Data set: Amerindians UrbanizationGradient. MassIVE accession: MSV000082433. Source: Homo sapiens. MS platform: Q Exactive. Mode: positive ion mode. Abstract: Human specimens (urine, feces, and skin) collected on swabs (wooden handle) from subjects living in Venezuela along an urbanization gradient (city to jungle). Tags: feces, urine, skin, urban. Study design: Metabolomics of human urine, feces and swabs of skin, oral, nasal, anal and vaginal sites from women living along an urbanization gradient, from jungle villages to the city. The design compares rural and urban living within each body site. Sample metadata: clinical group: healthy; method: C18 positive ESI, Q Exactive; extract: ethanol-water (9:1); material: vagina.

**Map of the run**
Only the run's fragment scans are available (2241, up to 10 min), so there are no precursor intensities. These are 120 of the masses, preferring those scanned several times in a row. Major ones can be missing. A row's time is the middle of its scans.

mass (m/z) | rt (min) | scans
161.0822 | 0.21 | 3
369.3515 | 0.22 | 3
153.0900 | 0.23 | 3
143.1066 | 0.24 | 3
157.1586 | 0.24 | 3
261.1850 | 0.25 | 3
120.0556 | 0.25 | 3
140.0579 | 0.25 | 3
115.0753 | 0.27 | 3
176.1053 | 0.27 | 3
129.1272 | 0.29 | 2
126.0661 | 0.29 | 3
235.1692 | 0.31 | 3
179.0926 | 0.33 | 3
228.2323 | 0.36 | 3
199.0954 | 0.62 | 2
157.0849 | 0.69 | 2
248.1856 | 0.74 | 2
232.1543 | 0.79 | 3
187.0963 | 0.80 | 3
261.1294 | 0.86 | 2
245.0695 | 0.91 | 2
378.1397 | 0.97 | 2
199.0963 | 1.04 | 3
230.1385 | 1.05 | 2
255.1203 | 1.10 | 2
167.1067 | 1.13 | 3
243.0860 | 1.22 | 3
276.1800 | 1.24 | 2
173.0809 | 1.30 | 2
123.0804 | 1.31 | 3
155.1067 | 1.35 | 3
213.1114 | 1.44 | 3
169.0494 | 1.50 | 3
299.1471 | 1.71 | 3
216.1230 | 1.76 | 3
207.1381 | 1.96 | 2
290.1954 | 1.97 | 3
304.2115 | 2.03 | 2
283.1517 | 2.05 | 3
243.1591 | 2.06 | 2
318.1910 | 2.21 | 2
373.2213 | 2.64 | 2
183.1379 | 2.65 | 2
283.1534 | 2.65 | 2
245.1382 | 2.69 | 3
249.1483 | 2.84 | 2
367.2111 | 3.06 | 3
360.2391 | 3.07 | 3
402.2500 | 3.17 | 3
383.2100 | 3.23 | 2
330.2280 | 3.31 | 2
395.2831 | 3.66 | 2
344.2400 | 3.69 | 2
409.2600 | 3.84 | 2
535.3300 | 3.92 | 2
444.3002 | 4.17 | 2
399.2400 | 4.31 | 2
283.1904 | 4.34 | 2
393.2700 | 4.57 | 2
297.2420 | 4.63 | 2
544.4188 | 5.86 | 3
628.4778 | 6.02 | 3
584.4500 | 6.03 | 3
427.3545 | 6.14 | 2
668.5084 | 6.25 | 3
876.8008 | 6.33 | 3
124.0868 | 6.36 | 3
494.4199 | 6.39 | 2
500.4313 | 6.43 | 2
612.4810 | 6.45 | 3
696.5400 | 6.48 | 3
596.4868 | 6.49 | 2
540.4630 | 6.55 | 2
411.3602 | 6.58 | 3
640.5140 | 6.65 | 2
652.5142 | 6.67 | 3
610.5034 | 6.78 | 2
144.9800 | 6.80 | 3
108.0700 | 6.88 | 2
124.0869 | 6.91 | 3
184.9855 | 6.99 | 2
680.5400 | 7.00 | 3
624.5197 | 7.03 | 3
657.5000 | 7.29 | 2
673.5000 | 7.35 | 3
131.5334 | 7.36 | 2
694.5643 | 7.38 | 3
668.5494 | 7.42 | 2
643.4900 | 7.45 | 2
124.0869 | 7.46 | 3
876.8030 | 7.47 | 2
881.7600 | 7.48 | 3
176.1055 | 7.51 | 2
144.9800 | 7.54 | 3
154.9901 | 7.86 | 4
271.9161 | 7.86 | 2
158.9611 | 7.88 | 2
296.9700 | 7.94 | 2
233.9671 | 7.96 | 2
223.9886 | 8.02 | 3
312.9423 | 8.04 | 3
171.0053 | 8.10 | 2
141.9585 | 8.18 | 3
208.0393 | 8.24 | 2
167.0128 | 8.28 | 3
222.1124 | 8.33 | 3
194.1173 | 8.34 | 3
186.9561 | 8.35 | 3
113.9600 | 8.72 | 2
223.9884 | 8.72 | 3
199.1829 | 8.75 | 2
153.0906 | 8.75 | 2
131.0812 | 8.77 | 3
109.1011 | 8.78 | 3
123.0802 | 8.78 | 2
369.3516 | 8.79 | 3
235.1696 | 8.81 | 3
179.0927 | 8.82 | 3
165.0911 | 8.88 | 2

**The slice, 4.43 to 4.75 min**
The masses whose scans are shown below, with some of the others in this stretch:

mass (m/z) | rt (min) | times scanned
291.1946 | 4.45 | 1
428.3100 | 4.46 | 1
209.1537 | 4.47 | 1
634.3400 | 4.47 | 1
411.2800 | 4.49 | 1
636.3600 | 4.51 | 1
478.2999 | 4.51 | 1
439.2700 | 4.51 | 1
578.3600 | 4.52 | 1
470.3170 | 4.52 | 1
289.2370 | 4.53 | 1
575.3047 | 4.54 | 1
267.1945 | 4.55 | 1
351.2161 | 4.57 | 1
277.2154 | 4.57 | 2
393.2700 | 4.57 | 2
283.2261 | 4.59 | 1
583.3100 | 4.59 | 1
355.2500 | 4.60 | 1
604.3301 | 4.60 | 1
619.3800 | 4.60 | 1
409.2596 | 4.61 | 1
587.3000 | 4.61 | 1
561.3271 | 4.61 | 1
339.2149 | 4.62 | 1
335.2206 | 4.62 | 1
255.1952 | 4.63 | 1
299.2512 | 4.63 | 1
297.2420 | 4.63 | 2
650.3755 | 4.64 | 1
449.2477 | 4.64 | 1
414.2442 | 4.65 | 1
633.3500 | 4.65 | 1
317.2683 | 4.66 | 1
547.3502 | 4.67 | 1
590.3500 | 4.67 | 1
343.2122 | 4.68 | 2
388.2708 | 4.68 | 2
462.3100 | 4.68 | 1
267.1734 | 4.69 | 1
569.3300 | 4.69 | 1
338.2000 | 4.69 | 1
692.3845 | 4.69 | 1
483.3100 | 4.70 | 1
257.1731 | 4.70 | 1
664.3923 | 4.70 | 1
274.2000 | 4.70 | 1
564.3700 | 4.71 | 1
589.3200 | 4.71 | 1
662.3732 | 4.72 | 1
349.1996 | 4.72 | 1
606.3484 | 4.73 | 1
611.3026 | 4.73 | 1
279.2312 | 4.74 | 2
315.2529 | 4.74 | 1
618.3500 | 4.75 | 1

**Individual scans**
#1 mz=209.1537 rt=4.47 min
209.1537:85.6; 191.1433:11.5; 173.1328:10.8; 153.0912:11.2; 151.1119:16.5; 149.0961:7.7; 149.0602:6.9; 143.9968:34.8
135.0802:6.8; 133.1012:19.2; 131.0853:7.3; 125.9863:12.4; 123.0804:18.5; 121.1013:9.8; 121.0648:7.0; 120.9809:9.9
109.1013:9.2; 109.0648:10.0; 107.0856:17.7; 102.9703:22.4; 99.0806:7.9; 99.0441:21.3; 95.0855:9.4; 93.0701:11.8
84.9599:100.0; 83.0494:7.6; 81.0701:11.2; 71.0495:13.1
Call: Likely formula C13H20O2 ([M+H]+, ion C13H21O2+).

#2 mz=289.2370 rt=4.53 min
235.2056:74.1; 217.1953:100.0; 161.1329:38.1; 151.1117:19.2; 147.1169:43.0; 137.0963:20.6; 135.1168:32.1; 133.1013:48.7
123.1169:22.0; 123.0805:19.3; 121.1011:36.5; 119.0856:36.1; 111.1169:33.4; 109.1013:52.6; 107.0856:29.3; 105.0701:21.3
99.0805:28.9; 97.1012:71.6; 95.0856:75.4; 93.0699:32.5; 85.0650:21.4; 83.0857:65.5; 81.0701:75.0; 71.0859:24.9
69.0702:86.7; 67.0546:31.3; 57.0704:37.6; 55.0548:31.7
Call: Likely formula C16H32O4 ([M+H]+, ion C16H33O4+). Confidence 0.98.
Assigned peaks:
235.2056 C16H27O+
217.1953 C16H25+
151.1117 C10H15O+
147.1169 C11H15+
137.0963 C9H13O+
135.1168 C10H15+
123.1169 C9H15+
119.0856 C9H11+
111.1169 C8H15+
109.1013 C8H13+
107.0856 C8H11+
105.0701 C8H9+
99.0805 C6H11O+
97.1012 C7H13+
95.0856 C7H11+
93.0699 C7H9+
85.0650 C5H9O+
83.0857 C6H11+
81.0701 C6H9+
71.0859 C5H11+
69.0702 C5H9+
67.0546 C5H7+
57.0704 C4H9+
55.0548 C4H7+

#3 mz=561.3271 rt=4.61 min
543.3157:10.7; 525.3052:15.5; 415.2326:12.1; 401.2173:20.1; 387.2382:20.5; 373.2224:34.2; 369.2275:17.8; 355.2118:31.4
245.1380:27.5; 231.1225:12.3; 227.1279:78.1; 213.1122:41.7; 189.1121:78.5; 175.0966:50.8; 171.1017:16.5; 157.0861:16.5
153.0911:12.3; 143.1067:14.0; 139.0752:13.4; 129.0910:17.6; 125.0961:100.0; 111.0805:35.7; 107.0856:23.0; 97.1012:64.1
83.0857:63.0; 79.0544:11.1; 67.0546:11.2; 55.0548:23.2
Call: Ion formula probably C28H49O11+.
Assigned peaks:
543.3157 C28H47O10+
525.3052 C28H45O9+
415.2326 C21H35O8+
401.2173 C20H33O8+
387.2382 C20H35O7+
373.2224 C19H33O7+
369.2275 C20H33O6+
355.2118 C19H31O6+
245.1380 C12H21O5+
231.1225 C11H19O5+
227.1279 C12H19O4+
213.1122 C11H17O4+
189.1121 C9H17O4+
175.0966 C8H15O4+
171.1017 C9H15O3+
157.0861 C8H13O3+
153.0911 C9H13O2+
143.1067 C8H15O2+
139.0752 C8H11O2+
129.0910 C7H13O2+
111.0805 C7H11O+
107.0856 C8H11+
97.1012 C7H13+
83.0857 C6H11+
79.0544 C6H7+
67.0546 C5H7+
55.0548 C4H7+

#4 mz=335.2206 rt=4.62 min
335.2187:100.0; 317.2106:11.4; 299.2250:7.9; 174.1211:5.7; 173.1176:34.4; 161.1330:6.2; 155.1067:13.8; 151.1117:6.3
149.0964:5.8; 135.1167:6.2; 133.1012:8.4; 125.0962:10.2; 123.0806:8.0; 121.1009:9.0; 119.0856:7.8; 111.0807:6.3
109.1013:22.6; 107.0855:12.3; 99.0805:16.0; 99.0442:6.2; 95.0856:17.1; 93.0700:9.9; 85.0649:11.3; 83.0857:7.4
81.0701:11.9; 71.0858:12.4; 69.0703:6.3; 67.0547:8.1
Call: Precursor loses H2O to 317.2106. Formula candidates: C20H31O4+, score 0.90. Under C20H31O4+: assigned ions: 317.2106 C20H29O3+, 173.1176 C9H17O3+, 161.1330 C12H17+, 155.1067 C9H15O2+, 151.1117 C10H15O+, 135.1167 C10H15+, 119.0856 C9H11+, 111.0807 C7H11O+, 109.1013 C8H13+, 107.0855 C8H11+, 99.0805 C6H11O+, 99.0442 C5H7O2+, 95.0856 C7H11+, 93.0700 C7H9+, 85.0649 C5H9O+, 83.0857 C6H11+, 81.0701 C6H9+, 71.0858 C5H11+, 69.0703 C5H9+, 67.0547 C5H7+. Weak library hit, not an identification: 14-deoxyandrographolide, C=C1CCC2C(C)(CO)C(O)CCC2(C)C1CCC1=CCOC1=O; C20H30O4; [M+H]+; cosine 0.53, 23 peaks. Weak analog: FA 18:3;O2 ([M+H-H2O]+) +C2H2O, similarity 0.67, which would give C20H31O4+.

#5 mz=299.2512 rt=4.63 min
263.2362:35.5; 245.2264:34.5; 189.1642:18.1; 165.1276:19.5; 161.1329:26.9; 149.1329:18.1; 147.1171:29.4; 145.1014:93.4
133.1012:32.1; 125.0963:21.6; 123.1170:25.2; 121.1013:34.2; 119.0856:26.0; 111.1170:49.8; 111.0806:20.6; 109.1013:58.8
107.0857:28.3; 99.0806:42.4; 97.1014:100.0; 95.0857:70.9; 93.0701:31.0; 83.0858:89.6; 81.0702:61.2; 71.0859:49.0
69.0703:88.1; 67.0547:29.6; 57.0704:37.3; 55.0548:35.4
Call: By mass alone: 123.1170 C9H15+, 111.1170 C8H15+, 109.1013 C8H13+, 99.0806 C6H11O+, 97.1014 C7H13+, 95.0857 C7H11+, 93.0701 C7H9+, 83.0858 C6H11+, 81.0702 C6H9+, 71.0859 C5H11+, 69.0703 C5H9+, 67.0547 C5H7+, 57.0704 C4H9+, 55.0548 C4H7+. Formula candidates: C17H35N2S+, score 0.39. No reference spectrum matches.

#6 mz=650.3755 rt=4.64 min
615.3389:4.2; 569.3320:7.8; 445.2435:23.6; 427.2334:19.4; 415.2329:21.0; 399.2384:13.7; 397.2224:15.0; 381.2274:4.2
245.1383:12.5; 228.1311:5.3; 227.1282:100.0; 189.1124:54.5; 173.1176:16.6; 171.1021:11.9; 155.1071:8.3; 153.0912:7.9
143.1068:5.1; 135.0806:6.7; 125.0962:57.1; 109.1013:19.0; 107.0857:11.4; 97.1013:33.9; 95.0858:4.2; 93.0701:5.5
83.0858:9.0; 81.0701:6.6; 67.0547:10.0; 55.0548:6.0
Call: Ion formula probably C31H56NO13+.
Assigned peaks:
615.3389 C31H51O12+
569.3320 C30H49O10+
445.2435 C22H37O9+
427.2334 C22H35O8+
415.2329 C21H35O8+
399.2384 C21H35O7+
397.2224 C21H33O7+
381.2274 C21H33O6+
245.1383 C12H21O5+
227.1282 C12H19O4+
189.1124 C9H17O4+
173.1176 C9H17O3+
171.1021 C9H15O3+
155.1071 C9H15O2+
153.0912 C9H13O2+
143.1068 C8H15O2+
109.1013 C8H13+
107.0857 C8H11+
97.1013 C7H13+
95.0858 C7H11+
93.0701 C7H9+
83.0858 C6H11+
81.0701 C6H9+
67.0547 C5H7+
55.0548 C4H7+

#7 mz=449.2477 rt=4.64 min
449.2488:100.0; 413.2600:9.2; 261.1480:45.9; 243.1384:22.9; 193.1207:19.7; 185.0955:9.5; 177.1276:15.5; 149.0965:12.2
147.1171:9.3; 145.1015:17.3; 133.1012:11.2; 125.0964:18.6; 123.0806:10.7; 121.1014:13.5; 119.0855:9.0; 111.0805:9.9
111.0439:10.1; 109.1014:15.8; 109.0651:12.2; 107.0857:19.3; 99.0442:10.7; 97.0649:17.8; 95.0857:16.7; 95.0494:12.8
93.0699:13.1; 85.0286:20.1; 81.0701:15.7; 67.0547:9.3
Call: By mass alone: 147.1171 C11H15+, 145.1015 C11H13+, 119.0855 C9H11+, 111.0805 C7H11O+, 109.1014 C8H13+, 109.0651 C7H9O+, 107.0857 C8H11+, 99.0442 C5H7O2+, 97.0649 C6H9O+, 95.0857 C7H11+, 95.0494 C6H7O+, 93.0699 C7H9+, 85.0286 C4H5O2+, 81.0701 C6H9+, 67.0547 C5H7+. Formula: undetermined. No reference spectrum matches.

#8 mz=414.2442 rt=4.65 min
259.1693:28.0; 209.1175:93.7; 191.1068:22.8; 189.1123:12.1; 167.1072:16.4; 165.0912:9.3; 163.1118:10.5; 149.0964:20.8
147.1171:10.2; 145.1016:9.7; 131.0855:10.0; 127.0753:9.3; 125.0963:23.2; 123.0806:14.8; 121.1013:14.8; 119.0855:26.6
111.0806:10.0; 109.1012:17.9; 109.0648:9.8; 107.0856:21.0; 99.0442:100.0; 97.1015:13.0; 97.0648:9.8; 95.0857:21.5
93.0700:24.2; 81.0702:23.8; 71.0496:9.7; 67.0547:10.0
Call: By mass alone: 147.1171 C11H15+, 145.1016 C11H13+, 131.0855 C10H11+, 119.0855 C9H11+, 111.0806 C7H11O+, 109.1012 C8H13+, 109.0648 C7H9O+, 107.0856 C8H11+, 99.0442 C5H7O2+, 97.1015 C7H13+, 97.0648 C6H9O+, 95.0857 C7H11+, 93.0700 C7H9+, 81.0702 C6H9+, 71.0496 C4H7O+, 67.0547 C5H7+. Formula: undetermined. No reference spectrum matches.

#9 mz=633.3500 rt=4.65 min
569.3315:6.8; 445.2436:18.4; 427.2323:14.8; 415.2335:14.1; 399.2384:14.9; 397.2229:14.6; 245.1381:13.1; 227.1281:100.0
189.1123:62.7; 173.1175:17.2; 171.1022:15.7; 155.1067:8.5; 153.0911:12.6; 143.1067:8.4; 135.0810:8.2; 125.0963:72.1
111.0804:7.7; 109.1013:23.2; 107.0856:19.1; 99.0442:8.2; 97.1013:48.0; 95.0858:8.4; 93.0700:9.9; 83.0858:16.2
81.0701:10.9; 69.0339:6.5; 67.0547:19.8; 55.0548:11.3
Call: By mass alone: 173.1175 C9H17O3+, 171.1022 C9H15O3+, 155.1067 C9H15O2+, 143.1067 C8H15O2+, 109.1013 C8H13+, 107.0856 C8H11+, 99.0442 C5H7O2+, 97.1013 C7H13+, 95.0858 C7H11+, 93.0700 C7H9+, 83.0858 C6H11+, 81.0701 C6H9+, 69.0339 C4H5O+, 67.0547 C5H7+, 55.0548 C4H7+. Formula candidates: C31H53O13+, score 0.21. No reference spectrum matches.

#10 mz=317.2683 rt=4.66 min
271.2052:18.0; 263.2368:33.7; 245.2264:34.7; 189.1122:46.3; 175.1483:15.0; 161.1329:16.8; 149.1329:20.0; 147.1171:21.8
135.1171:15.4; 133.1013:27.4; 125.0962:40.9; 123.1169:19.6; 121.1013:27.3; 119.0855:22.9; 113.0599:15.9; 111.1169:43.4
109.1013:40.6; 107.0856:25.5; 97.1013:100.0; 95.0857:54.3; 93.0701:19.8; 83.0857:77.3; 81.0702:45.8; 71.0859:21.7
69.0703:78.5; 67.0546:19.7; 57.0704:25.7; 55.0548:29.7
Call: [M+H]+ of C18H36O4; probably 9,10-Dihydroxystearic acid, CCCCCCCCC(O)C(O)CCCCCCCC(=O)O or a near isomer. Confidence 0.83. Class: Fatty Acyls.
Assigned peaks:
263.2368 C18H31O+
245.2264 C18H29+
189.1122 C9H17O4+
161.1329 C12H17+
149.1329 C11H17+
147.1171 C11H15+
135.1171 C10H15+
123.1169 C9H15+
119.0855 C9H11+
113.0599 C6H9O2+
111.1169 C8H15+
109.1013 C8H13+
107.0856 C8H11+
97.1013 C7H13+
95.0857 C7H11+
93.0701 C7H9+
83.0857 C6H11+
81.0702 C6H9+
71.0859 C5H11+
69.0703 C5H9+
67.0546 C5H7+
57.0704 C4H9+
55.0548 C4H7+

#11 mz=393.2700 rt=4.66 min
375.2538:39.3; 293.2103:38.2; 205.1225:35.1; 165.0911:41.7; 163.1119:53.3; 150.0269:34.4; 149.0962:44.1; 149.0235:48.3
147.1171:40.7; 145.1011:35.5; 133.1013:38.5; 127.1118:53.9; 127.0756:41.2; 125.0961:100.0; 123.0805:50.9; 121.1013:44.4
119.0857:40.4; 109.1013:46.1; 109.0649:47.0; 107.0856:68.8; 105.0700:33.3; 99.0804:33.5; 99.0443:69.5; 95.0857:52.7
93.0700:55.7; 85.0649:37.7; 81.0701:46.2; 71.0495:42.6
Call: By mass alone: 163.1119 C11H15O+, 147.1171 C11H15+, 145.1011 C11H13+, 127.1118 C8H15O+, 127.0756 C7H11O2+, 119.0857 C9H11+, 109.1013 C8H13+, 109.0649 C7H9O+, 107.0856 C8H11+, 105.0700 C8H9+, 99.0804 C6H11O+, 99.0443 C5H7O2+, 95.0857 C7H11+, 93.0700 C7H9+, 85.0649 C5H9O+, 81.0701 C6H9+, 71.0495 C4H7O+. Formula candidates: C17H37N4O6+, score 0.15. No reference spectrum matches.

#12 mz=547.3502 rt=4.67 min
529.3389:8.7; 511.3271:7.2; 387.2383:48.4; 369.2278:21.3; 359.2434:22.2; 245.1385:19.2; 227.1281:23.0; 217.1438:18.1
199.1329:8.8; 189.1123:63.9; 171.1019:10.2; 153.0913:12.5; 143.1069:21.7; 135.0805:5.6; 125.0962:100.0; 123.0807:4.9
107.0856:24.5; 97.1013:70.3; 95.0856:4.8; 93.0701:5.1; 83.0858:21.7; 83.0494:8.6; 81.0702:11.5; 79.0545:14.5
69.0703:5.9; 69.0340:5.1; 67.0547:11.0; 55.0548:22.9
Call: Likely formula C28H50O10 ([M+H]+, ion C28H51O10+). Confidence 0.83.
Assigned peaks:
529.3389 C28H49O9+
511.3271 C28H47O8+
387.2383 C20H35O7+
369.2278 C20H33O6+
359.2434 C19H35O6+
245.1385 C12H21O5+
227.1281 C12H19O4+
217.1438 C11H21O4+
199.1329 C11H19O3+
189.1123 C9H17O4+
171.1019 C9H15O3+
153.0913 C9H13O2+
143.1069 C8H15O2+
107.0856 C8H11+
97.1013 C7H13+
95.0856 C7H11+
93.0701 C7H9+
83.0858 C6H11+
83.0494 C5H7O+
81.0702 C6H9+
79.0545 C6H7+
69.0703 C5H9+
69.0340 C4H5O+
67.0547 C5H7+
55.0548 C4H7+

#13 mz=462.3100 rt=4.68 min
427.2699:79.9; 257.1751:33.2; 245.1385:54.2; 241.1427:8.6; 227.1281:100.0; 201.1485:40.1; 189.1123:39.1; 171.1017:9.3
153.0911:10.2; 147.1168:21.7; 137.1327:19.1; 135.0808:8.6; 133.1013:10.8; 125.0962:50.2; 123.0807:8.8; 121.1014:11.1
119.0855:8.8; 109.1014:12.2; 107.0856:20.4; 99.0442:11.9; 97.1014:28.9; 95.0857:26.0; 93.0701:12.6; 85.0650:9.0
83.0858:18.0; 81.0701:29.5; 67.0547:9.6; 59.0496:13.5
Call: By mass alone: 171.1017 C9H15O3+, 147.1168 C11H15+, 137.1327 C10H17+, 119.0855 C9H11+, 109.1014 C8H13+, 107.0856 C8H11+, 99.0442 C5H7O2+, 97.1014 C7H13+, 95.0857 C7H11+, 93.0701 C7H9+, 85.0650 C5H9O+, 83.0858 C6H11+, 81.0701 C6H9+, 67.0547 C5H7+, 59.0496 C3H7O+. Formula: undetermined. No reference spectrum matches.

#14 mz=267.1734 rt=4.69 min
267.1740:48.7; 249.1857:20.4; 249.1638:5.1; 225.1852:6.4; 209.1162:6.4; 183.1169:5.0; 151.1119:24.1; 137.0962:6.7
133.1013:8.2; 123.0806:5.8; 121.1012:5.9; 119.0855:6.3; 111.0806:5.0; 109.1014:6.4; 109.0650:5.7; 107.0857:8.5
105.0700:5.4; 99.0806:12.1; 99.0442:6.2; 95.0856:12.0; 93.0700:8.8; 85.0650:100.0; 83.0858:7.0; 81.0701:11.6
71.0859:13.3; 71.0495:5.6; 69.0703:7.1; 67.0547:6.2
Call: Ion formula probably C19H23O+. Confidence 0.75.
Assigned peaks:
267.1740 C19H23O+ (precursor)
249.1638 C19H21+
183.1169 C14H15+
151.1119 C10H15O+
137.0962 C9H13O+
119.0855 C9H11+
111.0806 C7H11O+
109.1014 C8H13+
109.0650 C7H9O+
107.0857 C8H11+
105.0700 C8H9+
99.0806 C6H11O+
95.0856 C7H11+
93.0700 C7H9+
85.0650 C5H9O+
83.0858 C6H11+
81.0701 C6H9+
71.0859 C5H11+
71.0495 C4H7O+
69.0703 C5H9+
67.0547 C5H7+

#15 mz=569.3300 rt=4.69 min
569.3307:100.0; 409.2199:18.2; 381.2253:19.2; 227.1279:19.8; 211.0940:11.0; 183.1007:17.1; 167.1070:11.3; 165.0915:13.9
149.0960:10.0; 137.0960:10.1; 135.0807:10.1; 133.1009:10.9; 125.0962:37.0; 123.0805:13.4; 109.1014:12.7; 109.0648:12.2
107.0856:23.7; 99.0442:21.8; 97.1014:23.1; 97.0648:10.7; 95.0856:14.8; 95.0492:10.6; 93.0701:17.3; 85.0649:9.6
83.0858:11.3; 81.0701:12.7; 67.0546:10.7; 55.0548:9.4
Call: Comes out with scan 12, and together they fit one molecule, C28H50O10, as [M+H]+ there and [M+Na]+ here. That would make the ion C28H50NaO10+.
Assigned peaks:
569.3307 C28H50NaO10+ (precursor)
409.2199 C20H34NaO7+
381.2253 C19H34NaO6+
227.1279 C12H19O4+
211.0940 C9H16NaO4+
167.1070 C10H15O2+
165.0915 C10H13O2+
137.0960 C9H13O+
109.1014 C8H13+
109.0648 C7H9O+
107.0856 C8H11+
99.0442 C5H7O2+
97.1014 C7H13+
97.0648 C6H9O+
95.0856 C7H11+
95.0492 C6H7O+
93.0701 C7H9+
85.0649 C5H9O+
83.0858 C6H11+
81.0701 C6H9+
67.0546 C5H7+
55.0548 C4H7+

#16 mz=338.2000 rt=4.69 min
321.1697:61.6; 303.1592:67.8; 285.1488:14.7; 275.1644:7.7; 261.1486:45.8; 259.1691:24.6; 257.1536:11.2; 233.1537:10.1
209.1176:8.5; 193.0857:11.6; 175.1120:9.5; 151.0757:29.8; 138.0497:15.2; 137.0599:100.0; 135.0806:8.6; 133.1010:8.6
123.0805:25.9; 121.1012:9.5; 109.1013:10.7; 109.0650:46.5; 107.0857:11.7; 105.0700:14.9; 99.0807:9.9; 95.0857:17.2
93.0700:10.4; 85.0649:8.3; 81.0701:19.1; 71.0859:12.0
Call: By mass alone: 109.1013 C8H13+, 109.0650 C7H9O+, 107.0857 C8H11+, 105.0700 C8H9+, 99.0807 C6H11O+, 95.0857 C7H11+, 93.0700 C7H9+, 85.0649 C5H9O+, 81.0701 C6H9+, 71.0859 C5H11+. Formula: undetermined. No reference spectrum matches.

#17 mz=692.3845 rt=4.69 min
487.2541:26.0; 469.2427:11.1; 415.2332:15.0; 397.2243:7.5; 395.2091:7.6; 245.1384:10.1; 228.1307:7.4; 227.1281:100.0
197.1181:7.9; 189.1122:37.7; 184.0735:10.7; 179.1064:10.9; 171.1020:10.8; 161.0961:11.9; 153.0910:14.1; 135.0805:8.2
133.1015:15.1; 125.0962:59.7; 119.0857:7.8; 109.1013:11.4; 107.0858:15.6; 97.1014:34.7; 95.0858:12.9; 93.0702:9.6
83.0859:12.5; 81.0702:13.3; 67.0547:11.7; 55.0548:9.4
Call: Likely formula C33H54O14 ([M+NH4]+, ion C33H58NO14+). A better scan would help confirm this. Confidence 0.77.
Assigned peaks:
487.2541 C24H39O10+
469.2427 C24H37O9+
415.2332 C21H35O8+
397.2243 C21H33O7+
245.1384 C12H21O5+
227.1281 C12H19O4+
197.1181 C11H17O3+
189.1122 C9H17O4+
179.1064 C11H15O2+
171.1020 C9H15O3+
161.0961 C11H13O+
153.0910 C9H13O2+
119.0857 C9H11+
109.1013 C8H13+
107.0858 C8H11+
97.1014 C7H13+
95.0858 C7H11+
93.0702 C7H9+
83.0859 C6H11+
81.0702 C6H9+
67.0547 C5H7+
55.0548 C4H7+

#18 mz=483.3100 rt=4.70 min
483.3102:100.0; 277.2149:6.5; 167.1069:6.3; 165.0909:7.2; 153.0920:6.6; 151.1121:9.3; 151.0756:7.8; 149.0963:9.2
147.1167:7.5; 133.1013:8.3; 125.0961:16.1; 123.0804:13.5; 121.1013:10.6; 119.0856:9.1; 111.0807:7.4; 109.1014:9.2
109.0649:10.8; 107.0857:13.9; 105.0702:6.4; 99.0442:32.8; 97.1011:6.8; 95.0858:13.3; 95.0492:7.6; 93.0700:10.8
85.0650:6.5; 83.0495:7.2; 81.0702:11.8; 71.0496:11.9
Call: Formula candidates: C30H43O5+, score 0.85. Under C30H43O5+: assigned product ions: 167.1069 C10H15O2+, 165.0909 C10H13O2+, 153.0920 C9H13O2+, 151.1121 C10H15O+, 151.0756 C9H11O2+, 147.1167 C11H15+, 119.0856 C9H11+, 111.0807 C7H11O+, 109.1014 C8H13+, 109.0649 C7H9O+, 107.0857 C8H11+, 105.0702 C8H9+, 99.0442 C5H7O2+, 97.1011 C7H13+, 95.0858 C7H11+, 95.0492 C6H7O+, 93.0700 C7H9+, 85.0650 C5H9O+, 83.0495 C5H7O+, 81.0702 C6H9+, 71.0496 C4H7O+. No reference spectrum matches. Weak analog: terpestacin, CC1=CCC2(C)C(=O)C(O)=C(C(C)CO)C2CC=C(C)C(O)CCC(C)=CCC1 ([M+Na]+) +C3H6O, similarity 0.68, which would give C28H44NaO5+.

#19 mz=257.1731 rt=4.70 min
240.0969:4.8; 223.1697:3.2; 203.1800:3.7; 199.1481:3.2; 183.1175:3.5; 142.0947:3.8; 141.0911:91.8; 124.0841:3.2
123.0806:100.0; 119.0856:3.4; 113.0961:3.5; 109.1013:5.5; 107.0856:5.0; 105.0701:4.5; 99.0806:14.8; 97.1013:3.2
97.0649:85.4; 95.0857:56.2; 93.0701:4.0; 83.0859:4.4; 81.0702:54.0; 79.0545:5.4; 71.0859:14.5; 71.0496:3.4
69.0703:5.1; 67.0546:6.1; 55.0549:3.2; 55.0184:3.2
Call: Likely formula C14H24O4 ([M+H]+, ion C14H25O4+). Confidence 0.82.
Assigned peaks:
141.0911 C8H13O2+
109.1013 C8H13+
107.0856 C8H11+
105.0701 C8H9+
99.0806 C6H11O+
97.0649 C6H9O+
95.0857 C7H11+
83.0859 C6H11+
81.0702 C6H9+
79.0545 C6H7+
71.0859 C5H11+
69.0703 C5H9+
67.0546 C5H7+

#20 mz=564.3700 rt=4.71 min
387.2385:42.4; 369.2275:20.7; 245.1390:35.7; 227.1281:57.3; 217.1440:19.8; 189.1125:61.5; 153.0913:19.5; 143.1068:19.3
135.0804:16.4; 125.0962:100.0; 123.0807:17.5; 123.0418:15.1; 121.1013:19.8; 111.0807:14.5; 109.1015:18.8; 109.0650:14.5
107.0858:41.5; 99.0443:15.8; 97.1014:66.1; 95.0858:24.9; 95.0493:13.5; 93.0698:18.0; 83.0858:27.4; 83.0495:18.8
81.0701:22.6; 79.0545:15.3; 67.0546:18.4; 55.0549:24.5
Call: By mass alone: 143.1068 C8H15O2+, 111.0807 C7H11O+, 109.1015 C8H13+, 109.0650 C7H9O+, 107.0858 C8H11+, 99.0443 C5H7O2+, 97.1014 C7H13+, 95.0858 C7H11+, 95.0493 C6H7O+, 93.0698 C7H9+, 83.0858 C6H11+, 83.0495 C5H7O+, 81.0701 C6H9+, 79.0545 C6H7+, 67.0546 C5H7+, 55.0549 C4H7+. Formula: undetermined. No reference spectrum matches.

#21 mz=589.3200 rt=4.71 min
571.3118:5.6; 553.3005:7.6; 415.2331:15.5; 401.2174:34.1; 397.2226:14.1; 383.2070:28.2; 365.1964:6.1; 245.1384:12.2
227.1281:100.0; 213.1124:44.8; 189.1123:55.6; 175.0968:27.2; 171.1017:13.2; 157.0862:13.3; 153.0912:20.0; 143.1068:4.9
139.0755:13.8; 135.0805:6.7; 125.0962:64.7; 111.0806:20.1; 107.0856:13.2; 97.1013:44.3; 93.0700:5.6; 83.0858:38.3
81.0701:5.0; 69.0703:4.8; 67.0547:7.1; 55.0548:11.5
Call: Ion formula probably C29H49O12+.
Assigned peaks:
571.3118 C29H47O11+
553.3005 C29H45O10+
415.2331 C21H35O8+
401.2174 C20H33O8+
397.2226 C21H33O7+
383.2070 C20H31O7+
365.1964 C20H29O6+
245.1384 C12H21O5+
227.1281 C12H19O4+
213.1124 C11H17O4+
189.1123 C9H17O4+
175.0968 C8H15O4+
171.1017 C9H15O3+
157.0862 C8H13O3+
153.0912 C9H13O2+
143.1068 C8H15O2+
139.0755 C8H11O2+
111.0806 C7H11O+
107.0856 C8H11+
97.1013 C7H13+
93.0700 C7H9+
83.0858 C6H11+
81.0701 C6H9+
69.0703 C5H9+
67.0547 C5H7+
55.0548 C4H7+

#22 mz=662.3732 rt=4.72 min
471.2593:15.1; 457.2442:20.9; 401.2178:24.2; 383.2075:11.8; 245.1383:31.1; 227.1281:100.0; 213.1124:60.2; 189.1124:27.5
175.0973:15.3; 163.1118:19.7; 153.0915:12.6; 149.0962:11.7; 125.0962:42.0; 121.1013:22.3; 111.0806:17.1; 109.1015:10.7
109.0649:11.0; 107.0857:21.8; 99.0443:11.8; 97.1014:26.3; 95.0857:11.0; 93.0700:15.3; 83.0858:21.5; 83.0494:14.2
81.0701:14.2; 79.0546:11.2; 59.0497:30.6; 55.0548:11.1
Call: Ion formula probably C32H56NO13+. Confidence 0.78.
Assigned peaks:
471.2593 C24H39O9+
457.2442 C23H37O9+
401.2178 C20H33O8+
383.2075 C20H31O7+
245.1383 C12H21O5+
227.1281 C12H19O4+
213.1124 C11H17O4+
189.1124 C9H17O4+
175.0973 C8H15O4+
163.1118 C11H15O+
153.0915 C9H13O2+
111.0806 C7H11O+
109.1015 C8H13+
109.0649 C7H9O+
107.0857 C8H11+
99.0443 C5H7O2+
97.1014 C7H13+
95.0857 C7H11+
93.0700 C7H9+
83.0858 C6H11+
83.0494 C5H7O+
81.0701 C6H9+
79.0546 C6H7+
59.0497 C3H7O+
55.0548 C4H7+

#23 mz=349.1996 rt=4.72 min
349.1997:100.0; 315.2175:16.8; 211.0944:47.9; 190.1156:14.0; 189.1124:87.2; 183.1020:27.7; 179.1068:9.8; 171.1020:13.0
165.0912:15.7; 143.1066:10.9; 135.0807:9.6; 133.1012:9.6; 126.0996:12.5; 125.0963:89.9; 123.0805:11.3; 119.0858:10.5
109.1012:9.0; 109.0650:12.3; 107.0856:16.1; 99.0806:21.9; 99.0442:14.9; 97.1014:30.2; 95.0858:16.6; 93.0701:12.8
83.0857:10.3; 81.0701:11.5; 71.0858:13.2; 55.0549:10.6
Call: Ion formula probably C20H29O5+. A better scan would help confirm this. Confidence 0.72.
Assigned peaks:
349.1997 C20H29O5+ (precursor)
189.1124 C9H17O4+
183.1020 C10H15O3+
179.1068 C11H15O2+
171.1020 C9H15O3+
165.0912 C10H13O2+
143.1066 C8H15O2+
119.0858 C9H11+
109.1012 C8H13+
109.0650 C7H9O+
107.0856 C8H11+
99.0806 C6H11O+
99.0442 C5H7O2+
97.1014 C7H13+
95.0858 C7H11+
93.0701 C7H9+
83.0857 C6H11+
81.0701 C6H9+
71.0858 C5H11+
55.0549 C4H7+

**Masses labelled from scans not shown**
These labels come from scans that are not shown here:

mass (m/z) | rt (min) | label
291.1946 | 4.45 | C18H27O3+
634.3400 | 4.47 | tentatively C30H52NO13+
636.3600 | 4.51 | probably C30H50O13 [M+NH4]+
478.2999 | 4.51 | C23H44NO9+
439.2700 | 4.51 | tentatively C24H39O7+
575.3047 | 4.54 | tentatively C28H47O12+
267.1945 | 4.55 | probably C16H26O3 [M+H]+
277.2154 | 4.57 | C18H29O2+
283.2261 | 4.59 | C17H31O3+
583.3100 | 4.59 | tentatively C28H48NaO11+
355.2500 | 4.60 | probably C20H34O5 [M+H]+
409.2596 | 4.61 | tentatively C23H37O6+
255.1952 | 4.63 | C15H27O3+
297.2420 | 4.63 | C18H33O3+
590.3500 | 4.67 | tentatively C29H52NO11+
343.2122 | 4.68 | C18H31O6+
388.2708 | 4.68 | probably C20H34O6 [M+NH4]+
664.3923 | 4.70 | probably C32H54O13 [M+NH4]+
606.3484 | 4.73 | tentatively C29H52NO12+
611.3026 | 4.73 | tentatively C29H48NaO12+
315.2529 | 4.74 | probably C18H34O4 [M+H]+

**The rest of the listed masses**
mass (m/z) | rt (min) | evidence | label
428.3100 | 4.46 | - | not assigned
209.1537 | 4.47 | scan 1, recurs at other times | probably C13H20O2 [M+H]+ (perhaps background, or a peak's tail)
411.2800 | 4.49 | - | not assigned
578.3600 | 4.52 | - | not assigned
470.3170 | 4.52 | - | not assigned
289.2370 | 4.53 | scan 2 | probably C16H32O4 [M+H]+
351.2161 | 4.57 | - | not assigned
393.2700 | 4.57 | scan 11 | not assigned
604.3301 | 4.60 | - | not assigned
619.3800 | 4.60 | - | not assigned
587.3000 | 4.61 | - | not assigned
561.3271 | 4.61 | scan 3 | tentatively C28H49O11+
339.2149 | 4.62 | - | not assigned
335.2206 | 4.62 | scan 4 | not assigned
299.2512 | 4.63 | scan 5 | not assigned
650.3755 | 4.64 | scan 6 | tentatively C31H56NO13+
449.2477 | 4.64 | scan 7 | not assigned
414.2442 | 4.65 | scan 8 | not assigned
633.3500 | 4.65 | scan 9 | not assigned
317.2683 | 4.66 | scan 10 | likely 9,10-Dihydroxystearic acid or an isomer, C18H36O4 [M+H]+
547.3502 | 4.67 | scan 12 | probably C28H50O10 [M+H]+
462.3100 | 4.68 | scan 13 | not assigned
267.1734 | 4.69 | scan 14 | tentatively C19H23O+
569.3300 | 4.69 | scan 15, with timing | probably [M+Na]+ of the molecule that gives 547.3502 (C28H50O10)
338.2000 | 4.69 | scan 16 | not assigned
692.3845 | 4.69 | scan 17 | probably C33H54O14 [M+NH4]+
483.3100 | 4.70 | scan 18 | not assigned
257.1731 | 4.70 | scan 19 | probably C14H24O4 [M+H]+
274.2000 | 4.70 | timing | probably [M+NH4]+ of the molecule that gives 257.1731 (C14H24O4)
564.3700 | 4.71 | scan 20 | not assigned
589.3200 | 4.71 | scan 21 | tentatively C29H49O12+
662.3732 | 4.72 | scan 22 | tentatively C32H56NO13+
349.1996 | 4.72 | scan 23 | tentatively C20H29O5+
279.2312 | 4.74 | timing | probably [M+H-2H2O]+ of the molecule that gives 315.2529 (C18H34O4)
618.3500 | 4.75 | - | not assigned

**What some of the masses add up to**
- At 4.67 min, 2 masses probably come from one molecule, C28H50O10: 547.3502 [M+H]+ and 569.3300 [M+Na]+.
- At 4.70 min, 2 masses probably come from one molecule, C14H24O4: 257.1731 [M+H]+ and 274.2000 [M+NH4]+.
- At 4.74 min, 2 masses probably come from one molecule, C18H34O4: 315.2529 [M+H]+ and 279.2312 [M+H-2H2O]+.